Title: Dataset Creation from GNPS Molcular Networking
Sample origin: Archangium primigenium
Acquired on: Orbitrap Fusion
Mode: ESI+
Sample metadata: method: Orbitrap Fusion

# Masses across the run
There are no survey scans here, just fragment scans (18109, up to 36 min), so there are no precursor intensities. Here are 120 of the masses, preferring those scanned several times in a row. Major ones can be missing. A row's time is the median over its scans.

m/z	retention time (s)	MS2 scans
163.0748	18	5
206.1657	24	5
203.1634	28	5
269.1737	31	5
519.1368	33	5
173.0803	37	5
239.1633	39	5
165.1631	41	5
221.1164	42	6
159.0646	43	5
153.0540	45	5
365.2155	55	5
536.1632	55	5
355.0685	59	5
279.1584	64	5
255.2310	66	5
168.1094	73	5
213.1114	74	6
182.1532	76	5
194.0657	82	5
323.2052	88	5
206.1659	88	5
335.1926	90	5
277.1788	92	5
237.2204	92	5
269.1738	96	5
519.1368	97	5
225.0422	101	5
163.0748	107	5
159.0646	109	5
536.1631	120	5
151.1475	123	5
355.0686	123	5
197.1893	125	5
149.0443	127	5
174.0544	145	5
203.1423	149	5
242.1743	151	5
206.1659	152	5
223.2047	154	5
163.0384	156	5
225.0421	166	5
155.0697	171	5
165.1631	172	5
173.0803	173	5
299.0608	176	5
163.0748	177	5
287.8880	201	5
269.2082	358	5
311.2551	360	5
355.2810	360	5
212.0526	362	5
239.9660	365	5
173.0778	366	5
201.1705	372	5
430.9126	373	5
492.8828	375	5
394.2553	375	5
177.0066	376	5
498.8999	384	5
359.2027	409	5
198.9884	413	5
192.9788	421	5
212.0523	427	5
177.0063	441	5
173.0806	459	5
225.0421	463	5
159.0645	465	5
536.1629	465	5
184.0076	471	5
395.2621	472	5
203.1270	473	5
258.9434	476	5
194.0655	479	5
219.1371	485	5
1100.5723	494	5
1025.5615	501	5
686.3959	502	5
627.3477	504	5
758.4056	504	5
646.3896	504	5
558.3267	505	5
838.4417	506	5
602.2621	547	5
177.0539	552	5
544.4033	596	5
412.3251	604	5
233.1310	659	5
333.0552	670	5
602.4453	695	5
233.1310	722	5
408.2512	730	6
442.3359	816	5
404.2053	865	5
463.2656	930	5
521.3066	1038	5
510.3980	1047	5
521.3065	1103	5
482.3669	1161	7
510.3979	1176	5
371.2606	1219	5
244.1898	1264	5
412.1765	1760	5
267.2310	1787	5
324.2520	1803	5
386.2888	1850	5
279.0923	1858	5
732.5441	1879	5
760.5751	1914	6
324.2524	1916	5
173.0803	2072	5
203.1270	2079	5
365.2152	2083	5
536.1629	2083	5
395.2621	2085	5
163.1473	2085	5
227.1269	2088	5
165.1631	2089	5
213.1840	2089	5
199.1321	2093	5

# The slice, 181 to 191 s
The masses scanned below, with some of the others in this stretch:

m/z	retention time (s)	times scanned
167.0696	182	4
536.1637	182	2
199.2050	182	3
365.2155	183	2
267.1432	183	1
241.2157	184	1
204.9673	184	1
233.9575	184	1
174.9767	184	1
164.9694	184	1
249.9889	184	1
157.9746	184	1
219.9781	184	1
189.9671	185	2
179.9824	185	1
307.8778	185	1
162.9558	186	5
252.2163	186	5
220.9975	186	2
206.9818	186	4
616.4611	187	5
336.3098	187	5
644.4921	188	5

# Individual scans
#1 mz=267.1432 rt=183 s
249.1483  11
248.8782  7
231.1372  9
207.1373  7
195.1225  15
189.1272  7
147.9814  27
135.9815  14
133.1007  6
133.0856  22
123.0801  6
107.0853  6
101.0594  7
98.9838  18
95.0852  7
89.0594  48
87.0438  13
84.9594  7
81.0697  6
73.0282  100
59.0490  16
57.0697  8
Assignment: Ion C11H23O7+, likely [M+H]+ of C11H22O7; structure open.
Peaks:
57.0697 C4H9+
59.0490 C3H7O+
73.0282 C3H5O2+
81.0697 C6H9+
87.0438 C4H7O2+
89.0594 C4H9O2+
95.0852 C7H11+
101.0594 C5H9O2+
107.0853 C8H11+
123.0801 C8H11O+
195.1225 C8H19O5+ (C3H4O2 lost)

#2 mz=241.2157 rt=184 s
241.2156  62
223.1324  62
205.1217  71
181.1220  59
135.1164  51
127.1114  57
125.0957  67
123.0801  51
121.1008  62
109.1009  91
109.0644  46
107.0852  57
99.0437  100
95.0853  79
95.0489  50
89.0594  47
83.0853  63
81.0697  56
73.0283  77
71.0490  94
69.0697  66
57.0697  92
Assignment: Ion C15H29O2+, likely [M+H]+ of C15H28O2; structure open.
Peaks:
57.0697 C4H9+
69.0697 C5H9+
71.0490 C4H7O+
73.0283 C3H5O2+
81.0697 C6H9+
83.0853 C6H11+
95.0489 C6H7O+
95.0853 C7H11+
99.0437 C5H7O2+
107.0852 C8H11+
109.0644 C7H9O+
109.1009 C8H13+
121.1008 C9H13+
123.0801 C8H11O+
125.0957 C8H13O+
127.1114 C8H15O+
241.2156 C15H29O2+ precursor

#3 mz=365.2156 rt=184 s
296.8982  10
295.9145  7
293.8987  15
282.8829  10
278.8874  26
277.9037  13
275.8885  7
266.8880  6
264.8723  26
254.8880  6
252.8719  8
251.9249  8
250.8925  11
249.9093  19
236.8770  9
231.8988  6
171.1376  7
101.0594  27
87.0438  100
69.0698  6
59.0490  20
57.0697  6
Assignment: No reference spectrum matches. Formula: undetermined. By mass alone: 171.1376 C10H19O2+, 101.0594 C5H9O2+, 87.0438 C4H7O2+, 69.0698 C5H9+, 59.0490 C3H7O+, 57.0697 C4H9+.

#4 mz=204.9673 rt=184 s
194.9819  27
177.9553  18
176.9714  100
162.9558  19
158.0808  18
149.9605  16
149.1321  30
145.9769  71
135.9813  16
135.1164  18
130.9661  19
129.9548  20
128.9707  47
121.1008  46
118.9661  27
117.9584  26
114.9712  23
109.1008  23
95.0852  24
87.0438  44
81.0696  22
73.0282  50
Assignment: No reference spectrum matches. Formula: undetermined. Neutral losses: CO to 176.9714, C2H2O to 162.9558, C2H2O3 to 130.9661.

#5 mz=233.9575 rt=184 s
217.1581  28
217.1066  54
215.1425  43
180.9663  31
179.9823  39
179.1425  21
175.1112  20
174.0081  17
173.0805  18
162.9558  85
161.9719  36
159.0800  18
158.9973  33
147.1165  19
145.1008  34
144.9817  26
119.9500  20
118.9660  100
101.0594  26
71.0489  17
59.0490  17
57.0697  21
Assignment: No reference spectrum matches. Formula: undetermined.

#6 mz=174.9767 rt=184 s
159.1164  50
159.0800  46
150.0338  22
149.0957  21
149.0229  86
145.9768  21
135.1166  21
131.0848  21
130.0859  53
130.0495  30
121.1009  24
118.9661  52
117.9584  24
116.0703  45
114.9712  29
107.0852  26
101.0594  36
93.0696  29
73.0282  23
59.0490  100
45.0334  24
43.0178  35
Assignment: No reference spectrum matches. Formula: undetermined.

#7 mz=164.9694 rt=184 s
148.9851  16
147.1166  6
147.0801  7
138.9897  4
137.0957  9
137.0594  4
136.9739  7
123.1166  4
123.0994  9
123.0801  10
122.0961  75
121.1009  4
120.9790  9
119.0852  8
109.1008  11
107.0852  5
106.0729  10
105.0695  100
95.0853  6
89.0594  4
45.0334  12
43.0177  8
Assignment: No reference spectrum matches. Formula: undetermined.

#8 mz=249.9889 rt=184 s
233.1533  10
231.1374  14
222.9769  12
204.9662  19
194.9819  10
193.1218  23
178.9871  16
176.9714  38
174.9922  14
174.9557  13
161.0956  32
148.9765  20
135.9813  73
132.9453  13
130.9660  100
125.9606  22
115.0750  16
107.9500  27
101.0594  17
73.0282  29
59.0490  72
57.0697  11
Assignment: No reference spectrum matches. Formula: undetermined.

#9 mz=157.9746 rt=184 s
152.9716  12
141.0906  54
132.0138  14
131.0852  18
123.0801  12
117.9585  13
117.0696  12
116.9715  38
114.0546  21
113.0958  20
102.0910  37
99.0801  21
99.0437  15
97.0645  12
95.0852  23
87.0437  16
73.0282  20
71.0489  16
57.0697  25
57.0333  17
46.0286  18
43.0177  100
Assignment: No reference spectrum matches. Formula: undetermined.

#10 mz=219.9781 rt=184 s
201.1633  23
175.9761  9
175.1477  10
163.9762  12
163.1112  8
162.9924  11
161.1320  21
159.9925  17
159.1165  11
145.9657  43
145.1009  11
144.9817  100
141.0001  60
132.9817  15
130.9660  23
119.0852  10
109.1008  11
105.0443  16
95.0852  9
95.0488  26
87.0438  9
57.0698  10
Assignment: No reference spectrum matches. Formula: undetermined.

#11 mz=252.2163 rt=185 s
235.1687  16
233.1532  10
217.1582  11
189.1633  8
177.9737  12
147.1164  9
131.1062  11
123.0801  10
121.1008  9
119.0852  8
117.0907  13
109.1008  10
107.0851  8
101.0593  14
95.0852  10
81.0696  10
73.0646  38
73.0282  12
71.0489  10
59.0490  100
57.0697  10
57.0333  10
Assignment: Ion C12H30NO4+, likely [M+NH4]+ of C12H26O4; structure open. Likely class: Organooxygen compounds.
Peaks:
57.0333 C3H5O+
57.0697 C4H9+
59.0490 C3H7O+
71.0489 C4H7O+
73.0282 C3H5O2+
73.0646 C4H9O+
81.0696 C6H9+
95.0852 C7H11+
101.0593 C5H9O2+
107.0851 C8H11+
109.1008 C8H13+
117.0907 C6H13O2+
119.0852 C9H11+
121.1008 C9H13+
123.0801 C8H11O+
131.1062 C7H15O2+

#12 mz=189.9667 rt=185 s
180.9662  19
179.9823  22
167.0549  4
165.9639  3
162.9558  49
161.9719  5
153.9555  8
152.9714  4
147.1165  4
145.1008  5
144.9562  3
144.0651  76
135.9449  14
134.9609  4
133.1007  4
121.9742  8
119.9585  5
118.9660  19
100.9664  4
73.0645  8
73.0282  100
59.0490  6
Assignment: Reads as inorganic or metal-containing ion.

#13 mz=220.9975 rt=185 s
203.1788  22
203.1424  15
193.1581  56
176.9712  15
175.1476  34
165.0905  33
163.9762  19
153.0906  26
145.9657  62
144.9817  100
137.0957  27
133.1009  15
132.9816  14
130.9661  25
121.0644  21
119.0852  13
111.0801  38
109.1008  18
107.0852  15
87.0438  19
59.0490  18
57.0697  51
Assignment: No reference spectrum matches. Formula: undetermined. Neutral losses: C2H5NO2 to 145.9657.

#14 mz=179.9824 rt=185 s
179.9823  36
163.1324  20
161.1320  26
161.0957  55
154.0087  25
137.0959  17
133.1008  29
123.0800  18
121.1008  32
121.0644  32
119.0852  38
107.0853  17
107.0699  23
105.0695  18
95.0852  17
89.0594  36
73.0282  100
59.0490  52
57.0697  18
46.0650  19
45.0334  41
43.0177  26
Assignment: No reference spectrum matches. Formula: undetermined.

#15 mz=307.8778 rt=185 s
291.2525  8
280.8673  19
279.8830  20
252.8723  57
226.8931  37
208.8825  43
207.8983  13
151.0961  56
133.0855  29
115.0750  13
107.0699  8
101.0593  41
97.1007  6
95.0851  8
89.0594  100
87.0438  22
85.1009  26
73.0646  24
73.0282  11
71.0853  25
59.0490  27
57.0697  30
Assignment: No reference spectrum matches. Formula: undetermined. Neutral losses: HCN to 280.8673, CO to 279.8830. By mass alone: 107.0699 C4H11O3+, 101.0593 C5H9O2+, 97.1007 C7H13+, 95.0851 C7H11+, 89.0594 C4H9O2+, 87.0438 C4H7O2+, 85.1009 C6H13+, 73.0646 C4H9O+, 73.0282 C3H5O2+, 71.0853 C5H11+, 59.0490 C3H7O+, 57.0697 C4H9+. Often a marker: 89.0594 (polyethylene glycol unit); isomers are possible.

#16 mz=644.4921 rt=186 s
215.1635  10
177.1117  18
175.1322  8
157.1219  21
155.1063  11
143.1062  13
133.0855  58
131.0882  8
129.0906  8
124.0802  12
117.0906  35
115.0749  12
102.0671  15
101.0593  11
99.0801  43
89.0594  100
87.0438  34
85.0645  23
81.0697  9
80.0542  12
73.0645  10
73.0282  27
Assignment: Ion C32H70NO11+, likely [M+NH4]+ of C32H66O11; structure open. Likely class: Organooxygen compounds.
Peaks:
73.0282 C3H5O2+
73.0645 C4H9O+
81.0697 C6H9+
85.0645 C5H9O+
87.0438 C4H7O2+
89.0594 C4H9O2+
99.0801 C6H11O+
101.0593 C5H9O2+
115.0749 C6H11O2+
117.0906 C6H13O2+
129.0906 C7H13O2+
143.1062 C8H15O2+
155.1063 C9H15O2+
157.1219 C9H17O2+
175.1322 C9H19O3+
177.1117 C8H17O4+
215.1635 C12H23O3+

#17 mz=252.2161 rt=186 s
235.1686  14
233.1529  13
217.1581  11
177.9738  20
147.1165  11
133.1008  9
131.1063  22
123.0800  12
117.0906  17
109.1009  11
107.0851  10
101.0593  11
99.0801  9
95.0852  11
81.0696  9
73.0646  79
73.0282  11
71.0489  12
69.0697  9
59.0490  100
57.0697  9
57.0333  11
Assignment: Ion C12H30NO4+, likely [M+NH4]+ of C12H26O4; structure open. Likely class: Organooxygen compounds.
Peaks:
57.0333 C3H5O+
57.0697 C4H9+
59.0490 C3H7O+
69.0697 C5H9+
71.0489 C4H7O+
73.0282 C3H5O2+
73.0646 C4H9O+
81.0696 C6H9+
95.0852 C7H11+
99.0801 C6H11O+
101.0593 C5H9O2+
107.0851 C8H11+
109.1009 C8H13+
117.0906 C6H13O2+
123.0800 C8H11O+
131.1063 C7H15O2+

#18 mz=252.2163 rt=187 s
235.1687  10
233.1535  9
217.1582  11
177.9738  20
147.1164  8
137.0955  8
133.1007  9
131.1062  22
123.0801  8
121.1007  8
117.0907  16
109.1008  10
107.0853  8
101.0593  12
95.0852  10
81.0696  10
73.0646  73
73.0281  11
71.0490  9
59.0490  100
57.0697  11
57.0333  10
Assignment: Ion C12H30NO4+, likely [M+NH4]+ of C12H26O4; structure open. Likely class: Organooxygen compounds.
Peaks:
57.0333 C3H5O+
57.0697 C4H9+
59.0490 C3H7O+
71.0490 C4H7O+
73.0281 C3H5O2+
73.0646 C4H9O+
81.0696 C6H9+
95.0852 C7H11+
101.0593 C5H9O2+
107.0853 C8H11+
109.1008 C8H13+
117.0907 C6H13O2+
121.1007 C9H13+
123.0801 C8H11O+
131.1062 C7H15O2+
137.0955 C9H13O+

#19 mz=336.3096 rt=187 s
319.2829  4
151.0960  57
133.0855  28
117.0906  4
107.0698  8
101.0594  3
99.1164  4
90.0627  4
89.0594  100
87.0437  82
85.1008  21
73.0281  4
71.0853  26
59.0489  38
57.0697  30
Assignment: Tentatively Triethylene Glycol Monododecyl Ether, CCCCCCCCCCCCOCCOCCOCCO or a related isomer (C18H38O4, [M+NH4]+). Likely class: Organooxygen compounds.
Peaks:
57.0697 C4H9+
59.0489 C3H7O+
71.0853 C5H11+
73.0281 C3H5O2+
85.1008 C6H13+
87.0437 C4H7O2+
107.0698 C4H11O3+
117.0906 C6H13O2+
151.0960 C6H15O4+
319.2829 C18H39O4+ (NH3 lost)

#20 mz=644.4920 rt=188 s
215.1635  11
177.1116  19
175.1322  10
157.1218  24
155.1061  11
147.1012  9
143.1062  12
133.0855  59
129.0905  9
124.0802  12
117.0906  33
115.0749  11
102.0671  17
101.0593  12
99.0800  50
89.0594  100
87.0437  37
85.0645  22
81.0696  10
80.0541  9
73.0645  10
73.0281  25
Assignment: Ion C32H70NO11+, likely [M+NH4]+ of C32H66O11; structure open.
Peaks:
73.0281 C3H5O2+
73.0645 C4H9O+
81.0696 C6H9+
85.0645 C5H9O+
87.0437 C4H7O2+
89.0594 C4H9O2+
99.0800 C6H11O+
101.0593 C5H9O2+
115.0749 C6H11O2+
117.0906 C6H13O2+
129.0905 C7H13O2+
143.1062 C8H15O2+
147.1012 C7H15O3+
155.1061 C9H15O2+
157.1218 C9H17O2+
175.1322 C9H19O3+
177.1116 C8H17O4+
215.1635 C12H23O3+

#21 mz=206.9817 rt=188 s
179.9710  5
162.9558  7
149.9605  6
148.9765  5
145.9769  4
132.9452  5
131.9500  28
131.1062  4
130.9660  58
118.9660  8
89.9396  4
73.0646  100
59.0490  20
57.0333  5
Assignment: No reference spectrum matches. Formula: undetermined. Neutral losses: C2H5NO2 to 131.9500.

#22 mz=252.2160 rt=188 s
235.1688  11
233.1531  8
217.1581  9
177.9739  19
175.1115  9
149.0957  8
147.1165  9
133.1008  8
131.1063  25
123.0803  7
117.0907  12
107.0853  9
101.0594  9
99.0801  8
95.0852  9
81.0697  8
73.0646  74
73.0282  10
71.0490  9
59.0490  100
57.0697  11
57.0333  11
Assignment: Ion C12H30NO4+, likely [M+NH4]+ of C12H26O4; structure open. Likely class: Organooxygen compounds.
Peaks:
57.0333 C3H5O+
57.0697 C4H9+
59.0490 C3H7O+
71.0490 C4H7O+
73.0282 C3H5O2+
73.0646 C4H9O+
81.0697 C6H9+
95.0852 C7H11+
99.0801 C6H11O+
101.0594 C5H9O2+
107.0853 C8H11+
117.0907 C6H13O2+
123.0803 C8H11O+
131.1063 C7H15O2+

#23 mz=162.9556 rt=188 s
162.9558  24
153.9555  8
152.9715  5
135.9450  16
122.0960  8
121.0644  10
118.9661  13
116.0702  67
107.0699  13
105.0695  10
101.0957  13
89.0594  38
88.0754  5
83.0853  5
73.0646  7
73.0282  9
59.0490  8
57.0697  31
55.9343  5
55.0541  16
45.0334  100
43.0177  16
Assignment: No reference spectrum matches. Formula: undetermined. Neutral losses: HCN to 135.9450, CO2 to 118.9661.

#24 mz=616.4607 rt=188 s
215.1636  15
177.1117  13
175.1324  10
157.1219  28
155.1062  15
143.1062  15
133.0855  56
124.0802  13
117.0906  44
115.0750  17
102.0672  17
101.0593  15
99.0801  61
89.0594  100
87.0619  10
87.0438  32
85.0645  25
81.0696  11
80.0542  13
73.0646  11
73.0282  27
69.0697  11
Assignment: Ion C30H66NO11+, likely [M+NH4]+ of C30H62O11; structure open.
Peaks:
69.0697 C5H9+
73.0282 C3H5O2+
73.0646 C4H9O+
81.0696 C6H9+
85.0645 C5H9O+
87.0438 C4H7O2+
89.0594 C4H9O2+
99.0801 C6H11O+
101.0593 C5H9O2+
115.0750 C6H11O2+
117.0906 C6H13O2+
143.1062 C8H15O2+
155.1062 C9H15O2+
157.1219 C9H17O2+
175.1324 C9H19O3+
177.1117 C8H17O4+
215.1636 C12H23O3+

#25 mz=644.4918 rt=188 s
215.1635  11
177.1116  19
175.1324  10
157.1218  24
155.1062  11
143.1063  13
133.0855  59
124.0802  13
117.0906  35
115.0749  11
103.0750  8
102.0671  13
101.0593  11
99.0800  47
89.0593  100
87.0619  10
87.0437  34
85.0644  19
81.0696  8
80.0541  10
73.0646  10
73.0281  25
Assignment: Ion C32H70NO11+, likely [M+NH4]+ of C32H66O11; structure open.
Peaks:
73.0281 C3H5O2+
73.0646 C4H9O+
81.0696 C6H9+
85.0644 C5H9O+
87.0437 C4H7O2+
89.0593 C4H9O2+
99.0800 C6H11O+
101.0593 C5H9O2+
103.0750 C5H11O2+
115.0749 C6H11O2+
117.0906 C6H13O2+
143.1063 C8H15O2+
155.1062 C9H15O2+
157.1218 C9H17O2+
175.1324 C9H19O3+
177.1116 C8H17O4+
215.1635 C12H23O3+

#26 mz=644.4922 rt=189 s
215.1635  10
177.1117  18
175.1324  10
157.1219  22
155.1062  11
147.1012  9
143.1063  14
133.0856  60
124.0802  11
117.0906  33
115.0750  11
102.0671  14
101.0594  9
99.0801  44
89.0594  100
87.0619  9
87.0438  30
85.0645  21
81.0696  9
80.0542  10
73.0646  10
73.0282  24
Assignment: Ion C32H70NO11+, likely [M+NH4]+ of C32H66O11; structure open. Likely class: Organooxygen compounds.
Peaks:
73.0282 C3H5O2+
73.0646 C4H9O+
81.0696 C6H9+
85.0645 C5H9O+
87.0438 C4H7O2+
89.0594 C4H9O2+
99.0801 C6H11O+
101.0594 C5H9O2+
115.0750 C6H11O2+
117.0906 C6H13O2+
143.1063 C8H15O2+
147.1012 C7H15O3+
155.1062 C9H15O2+
157.1219 C9H17O2+
175.1324 C9H19O3+
177.1117 C8H17O4+
215.1635 C12H23O3+

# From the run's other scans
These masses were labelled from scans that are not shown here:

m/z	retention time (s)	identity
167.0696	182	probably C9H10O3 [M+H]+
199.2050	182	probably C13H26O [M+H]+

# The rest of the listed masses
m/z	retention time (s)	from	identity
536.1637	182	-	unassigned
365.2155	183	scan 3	unassigned
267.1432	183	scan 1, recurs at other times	probably C11H22O7 [M+H]+ (perhaps background, or a peak's tail)
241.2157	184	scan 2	probably C15H28O2 [M+H]+
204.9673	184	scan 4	unassigned
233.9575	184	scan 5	unassigned
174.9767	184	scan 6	unassigned
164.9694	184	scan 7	unassigned
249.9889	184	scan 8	unassigned
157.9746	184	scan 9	unassigned
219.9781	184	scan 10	unassigned
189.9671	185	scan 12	probably an inorganic or metal-containing ion
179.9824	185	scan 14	unassigned
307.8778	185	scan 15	unassigned
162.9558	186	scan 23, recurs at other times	unassigned (perhaps background, or a peak's tail)
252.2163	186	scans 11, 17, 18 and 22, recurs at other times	probably C12H26O4 [M+NH4]+ (perhaps background, or a peak's tail)
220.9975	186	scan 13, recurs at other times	unassigned (perhaps background, or a peak's tail)
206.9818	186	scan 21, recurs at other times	unassigned (perhaps background, or a peak's tail)
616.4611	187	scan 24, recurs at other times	probably C30H62O11 [M+NH4]+ (perhaps background, or a peak's tail)
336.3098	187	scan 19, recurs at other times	tentatively Triethylene Glycol Monododecyl Ether or an isomer, C18H38O4 [M+NH4]+, usually a lab contaminant (perhaps background, or a peak's tail)
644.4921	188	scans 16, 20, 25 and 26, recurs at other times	probably C32H66O11 [M+NH4]+ (perhaps background, or a peak's tail)